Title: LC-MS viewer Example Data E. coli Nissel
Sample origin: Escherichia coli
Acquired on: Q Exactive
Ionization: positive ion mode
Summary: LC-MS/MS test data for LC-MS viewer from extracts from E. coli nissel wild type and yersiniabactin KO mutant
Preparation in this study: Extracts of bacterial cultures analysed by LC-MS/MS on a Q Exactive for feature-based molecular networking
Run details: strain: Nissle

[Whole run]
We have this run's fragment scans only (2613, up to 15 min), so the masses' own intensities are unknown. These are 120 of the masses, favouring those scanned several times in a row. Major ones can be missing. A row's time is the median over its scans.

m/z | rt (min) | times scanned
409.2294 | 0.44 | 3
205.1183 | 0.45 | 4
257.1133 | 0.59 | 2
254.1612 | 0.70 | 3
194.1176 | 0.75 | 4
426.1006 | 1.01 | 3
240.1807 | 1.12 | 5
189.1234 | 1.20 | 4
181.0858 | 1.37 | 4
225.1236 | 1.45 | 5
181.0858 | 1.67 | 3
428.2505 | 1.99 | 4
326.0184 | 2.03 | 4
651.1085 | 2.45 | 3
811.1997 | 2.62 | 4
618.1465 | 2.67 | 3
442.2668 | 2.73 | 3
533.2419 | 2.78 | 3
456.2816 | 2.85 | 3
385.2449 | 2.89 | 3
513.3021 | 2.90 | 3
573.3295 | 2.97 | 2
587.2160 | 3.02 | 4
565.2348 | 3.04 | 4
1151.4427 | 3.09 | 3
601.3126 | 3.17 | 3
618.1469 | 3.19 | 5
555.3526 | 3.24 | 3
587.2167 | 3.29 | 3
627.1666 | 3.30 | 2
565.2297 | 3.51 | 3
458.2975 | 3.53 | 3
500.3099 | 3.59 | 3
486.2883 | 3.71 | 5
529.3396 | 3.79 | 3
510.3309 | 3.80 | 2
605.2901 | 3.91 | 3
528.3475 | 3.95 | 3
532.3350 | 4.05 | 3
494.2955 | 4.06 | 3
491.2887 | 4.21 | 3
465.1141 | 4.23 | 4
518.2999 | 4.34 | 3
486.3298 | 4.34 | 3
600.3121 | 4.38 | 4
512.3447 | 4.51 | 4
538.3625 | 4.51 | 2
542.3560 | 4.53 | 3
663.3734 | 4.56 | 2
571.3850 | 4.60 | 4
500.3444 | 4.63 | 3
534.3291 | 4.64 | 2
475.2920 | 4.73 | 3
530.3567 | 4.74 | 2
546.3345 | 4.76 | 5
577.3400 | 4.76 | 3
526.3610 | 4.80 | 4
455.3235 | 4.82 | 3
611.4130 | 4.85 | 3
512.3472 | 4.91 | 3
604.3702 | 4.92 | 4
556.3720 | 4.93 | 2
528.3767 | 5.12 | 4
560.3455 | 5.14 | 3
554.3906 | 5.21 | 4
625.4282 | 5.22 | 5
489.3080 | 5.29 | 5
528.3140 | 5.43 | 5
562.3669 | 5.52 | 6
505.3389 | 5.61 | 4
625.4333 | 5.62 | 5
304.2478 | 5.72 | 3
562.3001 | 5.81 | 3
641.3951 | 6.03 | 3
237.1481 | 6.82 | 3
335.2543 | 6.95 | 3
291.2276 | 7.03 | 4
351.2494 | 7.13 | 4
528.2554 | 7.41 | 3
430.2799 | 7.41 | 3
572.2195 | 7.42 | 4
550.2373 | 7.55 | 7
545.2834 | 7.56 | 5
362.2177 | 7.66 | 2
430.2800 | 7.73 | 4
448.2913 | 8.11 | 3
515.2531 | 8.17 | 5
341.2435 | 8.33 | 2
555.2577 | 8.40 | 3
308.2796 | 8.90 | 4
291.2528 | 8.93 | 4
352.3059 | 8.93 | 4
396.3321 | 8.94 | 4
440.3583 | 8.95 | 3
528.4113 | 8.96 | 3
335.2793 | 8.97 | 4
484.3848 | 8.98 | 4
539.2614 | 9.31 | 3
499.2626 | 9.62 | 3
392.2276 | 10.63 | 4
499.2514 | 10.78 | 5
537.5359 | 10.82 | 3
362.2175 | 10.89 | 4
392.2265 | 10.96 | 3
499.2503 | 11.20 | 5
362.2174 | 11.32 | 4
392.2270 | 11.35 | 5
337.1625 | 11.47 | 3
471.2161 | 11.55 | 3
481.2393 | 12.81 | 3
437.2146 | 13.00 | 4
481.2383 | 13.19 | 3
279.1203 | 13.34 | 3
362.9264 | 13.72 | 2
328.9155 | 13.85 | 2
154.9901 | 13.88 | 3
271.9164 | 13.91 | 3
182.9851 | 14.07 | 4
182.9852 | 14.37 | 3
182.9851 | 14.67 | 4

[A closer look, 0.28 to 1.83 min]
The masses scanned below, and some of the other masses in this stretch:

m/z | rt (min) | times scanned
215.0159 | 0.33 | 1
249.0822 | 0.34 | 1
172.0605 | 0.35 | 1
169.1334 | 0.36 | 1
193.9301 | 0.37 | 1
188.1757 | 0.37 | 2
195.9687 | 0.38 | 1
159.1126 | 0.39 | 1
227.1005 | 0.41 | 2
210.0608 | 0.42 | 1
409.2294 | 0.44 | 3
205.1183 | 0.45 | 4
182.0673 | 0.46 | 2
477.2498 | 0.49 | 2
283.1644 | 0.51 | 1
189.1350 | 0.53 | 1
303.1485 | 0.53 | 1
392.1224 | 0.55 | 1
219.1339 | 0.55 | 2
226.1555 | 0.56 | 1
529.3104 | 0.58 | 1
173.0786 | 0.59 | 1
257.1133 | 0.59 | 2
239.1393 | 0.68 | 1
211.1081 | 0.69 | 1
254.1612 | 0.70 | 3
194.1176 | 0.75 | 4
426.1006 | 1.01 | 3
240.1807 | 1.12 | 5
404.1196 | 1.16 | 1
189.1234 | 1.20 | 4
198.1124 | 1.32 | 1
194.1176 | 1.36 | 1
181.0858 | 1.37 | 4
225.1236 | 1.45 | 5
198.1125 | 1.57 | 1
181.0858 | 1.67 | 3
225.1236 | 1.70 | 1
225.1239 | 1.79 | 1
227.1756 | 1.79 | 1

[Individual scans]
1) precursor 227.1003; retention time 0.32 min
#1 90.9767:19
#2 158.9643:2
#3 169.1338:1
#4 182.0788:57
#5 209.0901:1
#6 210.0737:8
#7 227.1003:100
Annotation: C8H16N2NaO4+; most likely C8H16N2O4 as [M+Na]+. No structure assigned. (p = 0.96). Class: Carboxylic acids and derivatives.
Chance of each structure for C8H16N2O4 [M+Na]+:
0.40 N(6)-acetyl-N(6)-hydroxy-lysine, CC(=O)N(O)CCCCC(N)C(=O)O
0.04 6-(acetyloxyamino)-2-aminohexanoic acid, CC(=O)ONCCCCC(N)C(=O)O
0.56 not listed
Assigned peaks:
227.1003 C8H16N2NaO4+ (precursor)
210.0737 C8H13NNaO4+ loss of NH3
182.0788 C7H13NNaO3+ loss of CH3NO

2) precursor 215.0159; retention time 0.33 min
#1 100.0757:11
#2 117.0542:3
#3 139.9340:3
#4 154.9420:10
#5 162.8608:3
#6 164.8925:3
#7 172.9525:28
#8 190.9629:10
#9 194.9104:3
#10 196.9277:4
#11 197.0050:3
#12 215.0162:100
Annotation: Likely inorganic or metal-containing ion. (p = 0.65)

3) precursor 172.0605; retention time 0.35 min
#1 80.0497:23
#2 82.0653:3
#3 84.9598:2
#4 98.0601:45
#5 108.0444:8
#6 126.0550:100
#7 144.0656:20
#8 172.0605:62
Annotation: C7H10NO4+; most likely C7H9NO4 as [M+H]+. No structure assigned. (p = 0.71).
Chance of each structure for C7H9NO4 [M+H]+:
0.45 2,3,4,5-tetrahydrodipicolinic acid, O=C(O)C1=NC(C(=O)O)CCC1
0.03 1,2,3,4-tetrahydropyridine-2,5-dicarboxylic acid, O=C(O)C1=CNC(C(=O)O)CC1
0.52 not listed
Assigned peaks:
172.0605 C7H10NO4+ (precursor)
144.0656 C6H10NO3+ loss of CO
126.0550 C6H8NO2+ loss of CH2O2
108.0444 C6H6NO+ loss of CH2O2 + H2O
98.0601 C5H8NO+ loss of C2H2O3
80.0497 C5H6N+ loss of C2H4O4

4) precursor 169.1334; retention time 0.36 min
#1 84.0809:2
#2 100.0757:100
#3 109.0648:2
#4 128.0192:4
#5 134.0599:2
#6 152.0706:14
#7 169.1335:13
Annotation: Composition C9H17N2O+; not identified further. (p = 0.99).
Assigned peaks:
169.1335 C9H17N2O+ (precursor)
100.0757 C5H10NO+ loss of C4H7N

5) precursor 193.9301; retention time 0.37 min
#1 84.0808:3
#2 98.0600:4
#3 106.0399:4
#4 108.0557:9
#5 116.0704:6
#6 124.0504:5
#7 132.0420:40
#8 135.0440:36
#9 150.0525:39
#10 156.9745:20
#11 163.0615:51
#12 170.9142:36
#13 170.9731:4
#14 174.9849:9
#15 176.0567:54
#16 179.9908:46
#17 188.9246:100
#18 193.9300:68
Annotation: Likely inorganic or metal-containing ion. This scan alone may not settle the call. (p = 0.78)

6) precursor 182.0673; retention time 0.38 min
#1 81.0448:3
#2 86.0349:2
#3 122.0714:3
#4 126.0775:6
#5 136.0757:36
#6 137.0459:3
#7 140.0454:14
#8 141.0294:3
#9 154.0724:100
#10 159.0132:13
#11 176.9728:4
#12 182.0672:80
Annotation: Composition C6H8N5O2+; not identified further. (p = 0.96).
Chance of each structure for C6H7N5O2 [M+H]+:
0.26 2-amino-4a,5,7,8-tetrahydropteridine-4,6-dione, NC1=NC(=O)C2NC(=O)CNC2=N1
0.25 Nc1nc(=O)c2c(c(=O)[nH]1)NCN2
0.49 not listed
Assigned peaks:
182.0672 C6H8N5O2+ (precursor)
154.0724 C5H8N5O+ loss of CO
140.0454 C5H6N3O2+ loss of CH2N2

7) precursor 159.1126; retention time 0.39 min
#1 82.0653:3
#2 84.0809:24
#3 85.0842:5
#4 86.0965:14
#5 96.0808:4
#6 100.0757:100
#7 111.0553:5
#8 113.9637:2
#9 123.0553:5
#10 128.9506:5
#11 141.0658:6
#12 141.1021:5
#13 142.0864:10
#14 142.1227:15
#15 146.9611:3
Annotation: Composition C7H15N2O2+; not identified further. (p = 1.00).
Assigned peaks:
142.0864 C7H12NO2+ loss of NH3
141.1021 C7H13N2O+ loss of H2O
111.0553 C5H7N2O+
100.0757 C5H10NO+ loss of C2H5NO
96.0808 C6H10N+ loss of CH5NO2
86.0965 C5H12N+ loss of C2H3NO2
84.0809 C5H10N+ loss of C2H5NO2

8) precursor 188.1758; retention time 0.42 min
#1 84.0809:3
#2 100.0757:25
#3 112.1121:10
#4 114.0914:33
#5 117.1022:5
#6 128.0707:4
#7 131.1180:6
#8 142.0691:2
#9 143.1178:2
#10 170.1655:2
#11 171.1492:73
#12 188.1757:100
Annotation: Neutral formula C9H21N3O ([M+H]+); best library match N8-Acetylspermidine, SMILES NCCCNCCCCN=C(C)O.
Assigned peaks:
188.1757 C9H22N3O+ (precursor)
171.1492 C9H19N2O+ loss of NH3
170.1655 C9H20N3+ loss of H2O
143.1178 C7H15N2O+ loss of C2H7N
131.1180 C6H15N2O+ (*NCCCCN=C(C)O)
117.1022 C5H13N2O+ loss of C4H9N
114.0914 C6H12NO+ (*CCCCN=C(C)O)
112.1121 C7H14N+ loss of C2H8N2O
100.0757 C5H10NO+ (*CCCN=C(C)O)

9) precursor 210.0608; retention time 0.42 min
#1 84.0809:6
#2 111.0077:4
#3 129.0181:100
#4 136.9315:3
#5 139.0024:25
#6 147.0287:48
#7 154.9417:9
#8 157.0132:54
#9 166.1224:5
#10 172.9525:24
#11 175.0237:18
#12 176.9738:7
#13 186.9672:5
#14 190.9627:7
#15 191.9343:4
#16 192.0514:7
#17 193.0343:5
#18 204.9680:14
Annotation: [M+NH4]+ of C6H8O7, probably Citric acid, O=C(O)CC(O)(CC(=O)O)C(=O)O. (p = 0.90).
Chance of each structure for C6H8O7 [M+NH4]+:
0.90 Citric acid, O=C(O)CC(O)(CC(=O)O)C(=O)O
0.10 not listed
Assigned peaks:
193.0343 C6H9O7+ loss of NH3
175.0237 C6H7O6+ loss of H2O + NH3
157.0132 C6H5O5+ loss of 2 H2O + NH3
147.0287 C5H7O5+ loss of CH5NO2
129.0181 C5H5O4+
111.0077 C5H3O3+

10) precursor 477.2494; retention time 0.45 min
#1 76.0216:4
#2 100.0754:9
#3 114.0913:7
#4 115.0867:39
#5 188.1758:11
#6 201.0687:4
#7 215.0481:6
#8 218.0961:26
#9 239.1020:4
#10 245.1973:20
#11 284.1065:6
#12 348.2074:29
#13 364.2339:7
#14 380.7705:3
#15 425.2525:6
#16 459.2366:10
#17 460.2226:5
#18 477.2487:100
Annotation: C19H37N6O6S+; most likely C19H36N6O6S as [M+H]+. No structure assigned. (p = 0.98).
Chance of each structure for C19H36N6O6S [M+H]+:
0.13 CC(=O)NCCCCNCCCNC(=O)CNC(=O)C(CS)NC(=O)CCC(N)C(=O)O (in silico)
0.87 not listed
Assigned peaks:
477.2487 C19H37N6O6S+ (precursor)
460.2226 C19H34N5O6S+ loss of NH3
364.2339 C18H30N5O3+
348.2074 C14H30N5O3S+
284.1065 C12H18N3O3S+
245.1973 C11H25N4O2+
239.1020 C11H15N2O4+
215.0481 C8H11N2O3S+
201.0687 C8H13N2O2S+
188.1758 C9H22N3O+
115.0867 C5H11N2O+
114.0913 C6H12NO+
100.0754 C5H10NO+
76.0216 C2H6NS+

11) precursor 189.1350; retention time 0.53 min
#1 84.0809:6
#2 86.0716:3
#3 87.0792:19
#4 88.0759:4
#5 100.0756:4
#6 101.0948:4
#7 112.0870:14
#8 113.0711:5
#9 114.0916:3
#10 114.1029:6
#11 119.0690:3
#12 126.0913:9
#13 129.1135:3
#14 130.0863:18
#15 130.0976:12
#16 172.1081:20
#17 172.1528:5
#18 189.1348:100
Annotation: C7H17N4O2+; most likely C7H16N4O2 as [M+H]+. No structure assigned. (p = 0.85).
Assigned peaks:
189.1348 C7H17N4O2+ (precursor)
172.1081 C7H14N3O2+ loss of NH3
130.0976 C5H12N3O+ loss of C2H5NO
130.0863 C6H12NO2+ loss of CH5N3
129.1135 C5H13N4+ loss of C2H4O2
114.1029 C5H12N3+ loss of C2H5NO2
113.0711 C5H9N2O+ loss of C2H8N2O
112.0870 C5H10N3+ loss of C2H7NO2
100.0756 C5H10NO+ loss of C2H7N3O
88.0759 C4H10NO+
86.0716 C3H8N3+
84.0809 C5H10N+

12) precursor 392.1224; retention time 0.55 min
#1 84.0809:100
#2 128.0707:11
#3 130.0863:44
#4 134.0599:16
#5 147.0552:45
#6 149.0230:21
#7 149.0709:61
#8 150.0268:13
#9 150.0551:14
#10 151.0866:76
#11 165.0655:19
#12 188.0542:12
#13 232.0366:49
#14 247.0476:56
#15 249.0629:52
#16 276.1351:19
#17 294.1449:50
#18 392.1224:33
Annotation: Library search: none. No confident formula. Mass differences fit H3PO4 to 294.1449. Low-mass fragments fit 165.0655 C8H9N2O2+, 151.0866 C8H11N2O+, 149.0230 C8H5O3+, 130.0863 C6H12NO2+, 128.0707 C6H10NO2+, 84.0809 C5H10N+. Possible markers: 149.0230 (phthalate), 84.0809 (lysine or pipecolate immonium).

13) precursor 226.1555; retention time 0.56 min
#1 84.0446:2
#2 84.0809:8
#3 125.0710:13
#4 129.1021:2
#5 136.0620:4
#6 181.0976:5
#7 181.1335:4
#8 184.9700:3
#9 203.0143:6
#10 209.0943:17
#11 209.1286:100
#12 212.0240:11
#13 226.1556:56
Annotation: Composition C11H20N3O2+; not identified further. (p = 0.94).
Assigned peaks:
226.1556 C11H20N3O2+ (precursor)
209.1286 C11H17N2O2+ loss of NH3
181.0976 C9H13N2O2+ loss of C2H7N
125.0710 C6H9N2O+
84.0809 C5H10N+

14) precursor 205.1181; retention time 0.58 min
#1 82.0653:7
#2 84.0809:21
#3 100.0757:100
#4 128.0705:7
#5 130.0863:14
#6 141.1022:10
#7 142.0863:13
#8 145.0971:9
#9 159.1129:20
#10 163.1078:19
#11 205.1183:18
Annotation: This mass peaks at the same time as that of scan 1, and the two masses fit one molecule, C8H16N2O4, as [M+Na]+ there and [M+H]+ here. That would make the ion C8H17N2O4+.
Chance of each structure for C8H16N2O4 [M+H]+:
0.34 N(6)-acetyl-N(6)-hydroxy-lysine, CC(=O)N(O)CCCCC(N)C(=O)O
0.66 not listed
Assigned peaks:
205.1183 C8H17N2O4+ (precursor)
163.1078 C6H15N2O3+ loss of C2H2O
159.1129 C7H15N2O2+ loss of CH2O2
145.0971 C6H13N2O2+ loss of C2H4O2
142.0863 C7H12NO2+ loss of CH5NO2
141.1022 C7H13N2O+ loss of CH2O2 + H2O
130.0863 C6H12NO2+ loss of C2H5NO2
128.0705 C6H10NO2+ loss of C2H7NO2
100.0757 C5H10NO+
84.0809 C5H10N+
82.0653 C5H8N+

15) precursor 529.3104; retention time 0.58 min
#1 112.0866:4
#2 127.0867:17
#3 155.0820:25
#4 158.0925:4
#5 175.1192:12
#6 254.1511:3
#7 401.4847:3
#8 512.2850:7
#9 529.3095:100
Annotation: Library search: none. Candidate ion formulas, none certain: C25H42N6NaO5+, score 0.10. Low-mass fragments fit 158.0925 C6H12N3O2+, 155.0820 C7H11N2O2+, 127.0867 C6H11N2O+, 112.0866 C5H10N3+.

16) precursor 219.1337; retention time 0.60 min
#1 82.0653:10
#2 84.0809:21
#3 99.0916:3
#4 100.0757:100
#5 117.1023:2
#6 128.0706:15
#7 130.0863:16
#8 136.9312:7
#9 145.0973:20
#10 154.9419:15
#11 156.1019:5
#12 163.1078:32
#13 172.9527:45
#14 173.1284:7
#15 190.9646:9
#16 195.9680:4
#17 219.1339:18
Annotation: C9H19N2O4+; most likely C9H18N2O4 as [M+H]+. No structure assigned. (p = 0.99). Class: Carboxylic acids and derivatives.
Chance of each structure for C9H18N2O4 [M+H]+:
0.16 CCC(=O)N(O)CCCCC(N)C(=O)O (in silico)
0.84 not listed
Assigned peaks:
219.1339 C9H19N2O4+ (precursor)
173.1284 C8H17N2O2+ loss of CH2O2
163.1078 C6H15N2O3+ loss of C3H4O
156.1019 C8H14NO2+ loss of CH5NO2
145.0973 C6H13N2O2+ loss of C3H6O2
130.0863 C6H12NO2+ loss of C3H7NO2
128.0706 C6H10NO2+ loss of C3H9NO2
100.0757 C5H10NO+
84.0809 C5H10N+
82.0653 C5H8N+

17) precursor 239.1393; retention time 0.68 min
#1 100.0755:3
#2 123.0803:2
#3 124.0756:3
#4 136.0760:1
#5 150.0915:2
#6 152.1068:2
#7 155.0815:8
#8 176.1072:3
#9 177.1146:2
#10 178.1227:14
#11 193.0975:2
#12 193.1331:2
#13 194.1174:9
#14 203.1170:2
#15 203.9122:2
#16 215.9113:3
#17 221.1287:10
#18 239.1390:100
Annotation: Best ion formula, uncertain: C12H19N2O3+. (p = 0.64).
Assigned peaks:
239.1390 C12H19N2O3+ (precursor)
221.1287 C12H17N2O2+ loss of H2O
203.1170 C12H15N2O+ loss of 2 H2O
194.1174 C11H16NO2+ loss of CH3NO
193.1331 C11H17N2O+ loss of CH2O2
193.0975 C10H13N2O2+ loss of C2H6O
178.1227 C11H16NO+ loss of CH3NO2
176.1072 C11H14NO+ loss of CH5NO2
155.0815 C7H11N2O2+ loss of C5H8O
152.1068 C9H14NO+ loss of C3H5NO2
150.0915 C9H12NO+ loss of C3H7NO2
136.0760 C8H10NO+
124.0756 C7H10NO+
123.0803 C8H11O+
100.0755 C5H10NO+

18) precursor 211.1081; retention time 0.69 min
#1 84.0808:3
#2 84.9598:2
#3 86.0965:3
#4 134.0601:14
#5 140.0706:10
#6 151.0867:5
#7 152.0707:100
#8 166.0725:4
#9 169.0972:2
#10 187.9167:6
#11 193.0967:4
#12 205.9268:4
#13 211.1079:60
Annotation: Tentatively CC(=O)NCc1c(CO)cnc(C)c1O (C10H14N2O3, [M+H]+). (p = 0.62).
Chance of each structure for C10H14N2O3 [M+H]+:
0.62 CC(=O)NCc1c(CO)cnc(C)c1O
0.04 CC(=O)NCc1c(C)cc(C)n(O)c1=O
0.04 CC(=O)OCc1cnc(C)c(O)c1CN
0.30 not listed
Assigned peaks:
211.1079 C10H15N2O3+ (precursor)
193.0967 C10H13N2O2+ loss of H2O
152.0707 C8H10NO2+ loss of C2H5NO
151.0867 C8H11N2O+ loss of C2H4O2
140.0706 C7H10NO2+ loss of C3H5NO
134.0601 C8H8NO+ loss of C2H7NO2

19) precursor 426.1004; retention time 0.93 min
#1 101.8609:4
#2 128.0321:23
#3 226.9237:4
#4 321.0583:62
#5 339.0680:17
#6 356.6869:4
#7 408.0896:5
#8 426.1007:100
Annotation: C16H21NNaO11+; most likely C16H21NO11 as [M+Na]+. No structure assigned. (p = 0.98).
Chance of each structure for C16H21NO11 [M+Na]+:
0.27 O=C(NC(CO)C(=O)O)c1cc(C2OC(CO)C(O)C(O)C2O)cc(O)c1O
0.09 O=C(NC(CO)C(=O)O)c1cc(OC2OC(CO)C(O)C(O)C2O)ccc1O (in silico)
0.64 not listed
Assigned peaks:
426.1007 C16H21NNaO11+ (precursor)
408.0896 C16H19NNaO10+ loss of H2O
339.0680 C13H16NaO9+ loss of C3H5NO2
321.0583 C13H14NaO8+
128.0321 C3H7NNaO3+

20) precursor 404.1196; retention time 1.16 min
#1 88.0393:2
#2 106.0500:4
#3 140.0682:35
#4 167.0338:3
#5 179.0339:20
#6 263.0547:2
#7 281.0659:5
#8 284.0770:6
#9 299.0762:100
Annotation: Composition C16H22NO11+; not identified further. (p = 1.00).
Assigned peaks:
299.0762 C13H15O8+
284.0770 C12H14NO7+
281.0659 C13H13O7+
179.0339 C9H7O4+

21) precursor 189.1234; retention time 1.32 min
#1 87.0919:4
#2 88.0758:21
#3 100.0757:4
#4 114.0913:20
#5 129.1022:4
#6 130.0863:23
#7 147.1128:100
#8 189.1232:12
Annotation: C8H17N2O3+; most likely C8H16N2O3 as [M+H]+. No structure assigned. (p = 0.97). Class: Carboxylic acids and derivatives.
Chance of each structure for C8H16N2O3 [M+H]+:
0.12 CC(=O)NCCCCN(O)C(C)=O (in silico)
0.88 not listed
Assigned peaks:
189.1232 C8H17N2O3+ (precursor)
147.1128 C6H15N2O2+ loss of C2H2O
130.0863 C6H12NO2+ loss of C2H5NO
129.1022 C6H13N2O+ loss of C2H4O2
114.0913 C6H12NO+ loss of C2H5NO2
88.0758 C4H10NO+

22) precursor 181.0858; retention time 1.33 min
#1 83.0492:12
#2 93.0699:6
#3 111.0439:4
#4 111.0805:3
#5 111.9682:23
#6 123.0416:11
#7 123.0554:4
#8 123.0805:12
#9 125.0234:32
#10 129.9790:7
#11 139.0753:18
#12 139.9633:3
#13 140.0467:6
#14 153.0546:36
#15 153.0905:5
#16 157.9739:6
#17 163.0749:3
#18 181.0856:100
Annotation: Composition C10H13O3+; not identified further. (p = 0.98).
Assigned peaks:
181.0856 C10H13O3+ (precursor)
163.0749 C10H11O2+ loss of H2O
153.0905 C9H13O2+ loss of CO
153.0546 C8H9O3+ loss of C2H4
140.0467 C7H8O3+•
139.0753 C8H11O2+ loss of C2H2O
125.0234 C6H5O3+ loss of C4H8
123.0805 C8H11O+ loss of C2H2O2
111.0805 C7H11O+ loss of C3H2O2
111.0439 C6H7O2+ loss of C4H6O
93.0699 C7H9+ loss of C3H4O3
83.0492 C5H7O+ loss of C5H6O2

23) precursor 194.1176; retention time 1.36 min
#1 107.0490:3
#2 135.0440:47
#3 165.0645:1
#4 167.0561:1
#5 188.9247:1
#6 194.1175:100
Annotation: Composition C11H16NO2+; not identified further. (p = 0.99).
Assigned peaks:
194.1175 C11H16NO2+ (precursor)
135.0440 C8H7O2+ loss of C3H9N
107.0490 C7H7O+ loss of C4H9NO

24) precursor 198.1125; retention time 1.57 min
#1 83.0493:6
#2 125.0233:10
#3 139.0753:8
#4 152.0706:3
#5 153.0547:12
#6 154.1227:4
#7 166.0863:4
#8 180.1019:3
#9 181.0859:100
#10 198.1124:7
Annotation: Composition C10H16NO3+; not identified further. (p = 1.00).
Assigned peaks:
198.1124 C10H16NO3+ (precursor)
181.0859 C10H13O3+ loss of NH3
166.0863 C9H12NO2+ loss of CH4O
153.0547 C8H9O3+ loss of C2H7N
139.0753 C8H11O2+ loss of C2H5NO
125.0233 C6H5O3+ loss of C4H11N
83.0493 C5H7O+

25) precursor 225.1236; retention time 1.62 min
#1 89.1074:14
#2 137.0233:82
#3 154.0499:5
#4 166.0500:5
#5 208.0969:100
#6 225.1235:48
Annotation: C11H17N2O3+; most likely C11H16N2O3 as [M+H]+. No structure assigned. (p = 1.00).
Chance of each structure for C11H16N2O3 [M+H]+:
0.25 N-(4-aminobutyl)-2,5-dihydroxybenzamide, NCCCCNC(=O)c1cc(O)ccc1O
0.05 N-(4-aminobutyl)-2,4-dihydroxybenzamide, NCCCCNC(=O)c1ccc(O)cc1O (in silico)
0.04 Aminochelin, NCCCCNC(=O)c1cccc(O)c1O
0.66 not listed
Assigned peaks:
225.1235 C11H17N2O3+ (precursor)
208.0969 C11H14NO3+ loss of NH3
166.0500 C8H8NO3+ loss of C3H9N
154.0499 C7H8NO3+ loss of C4H9N
137.0233 C7H5O3+ loss of C4H12N2
89.1074 C4H13N2+

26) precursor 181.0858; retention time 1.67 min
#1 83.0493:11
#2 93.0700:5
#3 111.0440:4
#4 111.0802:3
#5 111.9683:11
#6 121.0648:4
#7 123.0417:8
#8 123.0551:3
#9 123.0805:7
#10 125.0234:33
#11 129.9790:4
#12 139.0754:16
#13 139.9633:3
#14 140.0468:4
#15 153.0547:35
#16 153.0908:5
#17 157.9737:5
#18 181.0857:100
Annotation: Composition C10H13O3+; not identified further. (p = 0.98).
Assigned peaks:
181.0857 C10H13O3+ (precursor)
153.0908 C9H13O2+ loss of CO
153.0547 C8H9O3+ loss of C2H4
140.0468 C7H8O3+•
139.0754 C8H11O2+ loss of C2H2O
125.0234 C6H5O3+ loss of C4H8
123.0805 C8H11O+ loss of C2H2O2
121.0648 C8H9O+ loss of C2H4O2
111.0802 C7H11O+ loss of C3H2O2
111.0440 C6H7O2+ loss of C4H6O
93.0700 C7H9+ loss of C3H4O3
83.0493 C5H7O+ loss of C5H6O2

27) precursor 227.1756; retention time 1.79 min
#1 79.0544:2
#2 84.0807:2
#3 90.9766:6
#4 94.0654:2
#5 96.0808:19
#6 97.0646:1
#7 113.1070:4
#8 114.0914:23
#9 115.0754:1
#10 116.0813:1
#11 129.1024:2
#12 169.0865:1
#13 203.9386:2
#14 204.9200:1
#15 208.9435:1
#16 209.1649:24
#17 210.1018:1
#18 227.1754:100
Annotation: Composition C12H23N2O2+; not identified further. (p = 0.99).
Assigned peaks:
227.1754 C12H23N2O2+ (precursor)
209.1649 C12H21N2O+ loss of H2O
129.1024 C6H13N2O+ loss of C6H10O
114.0914 C6H12NO+
113.1070 C6H13N2+
96.0808 C6H10N+
94.0654 C6H8N+
84.0807 C5H10N+
79.0544 C6H7+

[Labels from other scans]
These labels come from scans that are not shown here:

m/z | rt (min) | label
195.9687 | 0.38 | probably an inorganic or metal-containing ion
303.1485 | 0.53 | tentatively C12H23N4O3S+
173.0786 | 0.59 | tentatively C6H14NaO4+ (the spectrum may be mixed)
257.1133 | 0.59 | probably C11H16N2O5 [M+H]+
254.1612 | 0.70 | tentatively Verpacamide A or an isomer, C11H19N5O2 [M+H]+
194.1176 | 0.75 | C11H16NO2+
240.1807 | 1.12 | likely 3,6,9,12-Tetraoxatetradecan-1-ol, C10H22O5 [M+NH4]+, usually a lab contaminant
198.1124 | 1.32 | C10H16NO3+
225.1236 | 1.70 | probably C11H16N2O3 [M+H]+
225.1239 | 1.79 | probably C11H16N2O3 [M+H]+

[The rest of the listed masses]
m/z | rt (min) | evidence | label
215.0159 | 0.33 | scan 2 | probably an inorganic or metal-containing ion
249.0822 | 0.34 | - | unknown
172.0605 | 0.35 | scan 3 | probably C7H9NO4 [M+H]+
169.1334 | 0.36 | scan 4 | C9H17N2O+
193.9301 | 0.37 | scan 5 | probably an inorganic or metal-containing ion
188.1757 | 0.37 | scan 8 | putatively N8-Acetylspermidine, C9H21N3O [M+H]+
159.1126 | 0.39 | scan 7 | C7H15N2O2+
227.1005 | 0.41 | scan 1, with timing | probably [M+Na]+ of the molecule that gives 205.1183 (C8H16N2O4)
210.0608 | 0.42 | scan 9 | likely Citric acid, C6H8O7 [M+NH4]+
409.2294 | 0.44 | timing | probably [2M+H]+ of the molecule that gives 205.1183 (C8H16N2O4)
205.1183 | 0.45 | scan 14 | probably C8H16N2O4 [M+H]+
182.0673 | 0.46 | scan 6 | C6H8N5O2+
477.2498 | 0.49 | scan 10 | probably C19H36N6O6S [M+H]+
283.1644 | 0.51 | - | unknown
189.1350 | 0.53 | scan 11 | probably C7H16N4O2 [M+H]+
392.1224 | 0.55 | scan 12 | unknown
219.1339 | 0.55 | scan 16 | probably C9H18N2O4 [M+H]+
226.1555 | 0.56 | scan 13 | C11H20N3O2+
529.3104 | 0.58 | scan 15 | unknown
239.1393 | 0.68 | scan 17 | tentatively C12H19N2O3+
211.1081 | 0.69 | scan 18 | tentatively CC(=O)NCc1c(CO)cnc(C)c1O, C10H14N2O3 [M+H]+
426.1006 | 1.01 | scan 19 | probably C16H21NO11 [M+Na]+
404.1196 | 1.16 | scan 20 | C16H22NO11+
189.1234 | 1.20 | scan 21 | probably C8H16N2O3 [M+H]+
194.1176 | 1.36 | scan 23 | C11H16NO2+
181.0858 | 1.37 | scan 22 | C10H13O3+
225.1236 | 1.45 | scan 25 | probably C11H16N2O3 [M+H]+
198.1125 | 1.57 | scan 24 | C10H16NO3+
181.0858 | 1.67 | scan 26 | C10H13O3+
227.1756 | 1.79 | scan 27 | C12H23N2O2+

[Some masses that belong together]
- At 0.45 min, 3 masses probably come from one molecule, C8H16N2O4: 205.1183 [M+H]+, 227.1005 [M+Na]+ and 409.2294 [2M+H]+.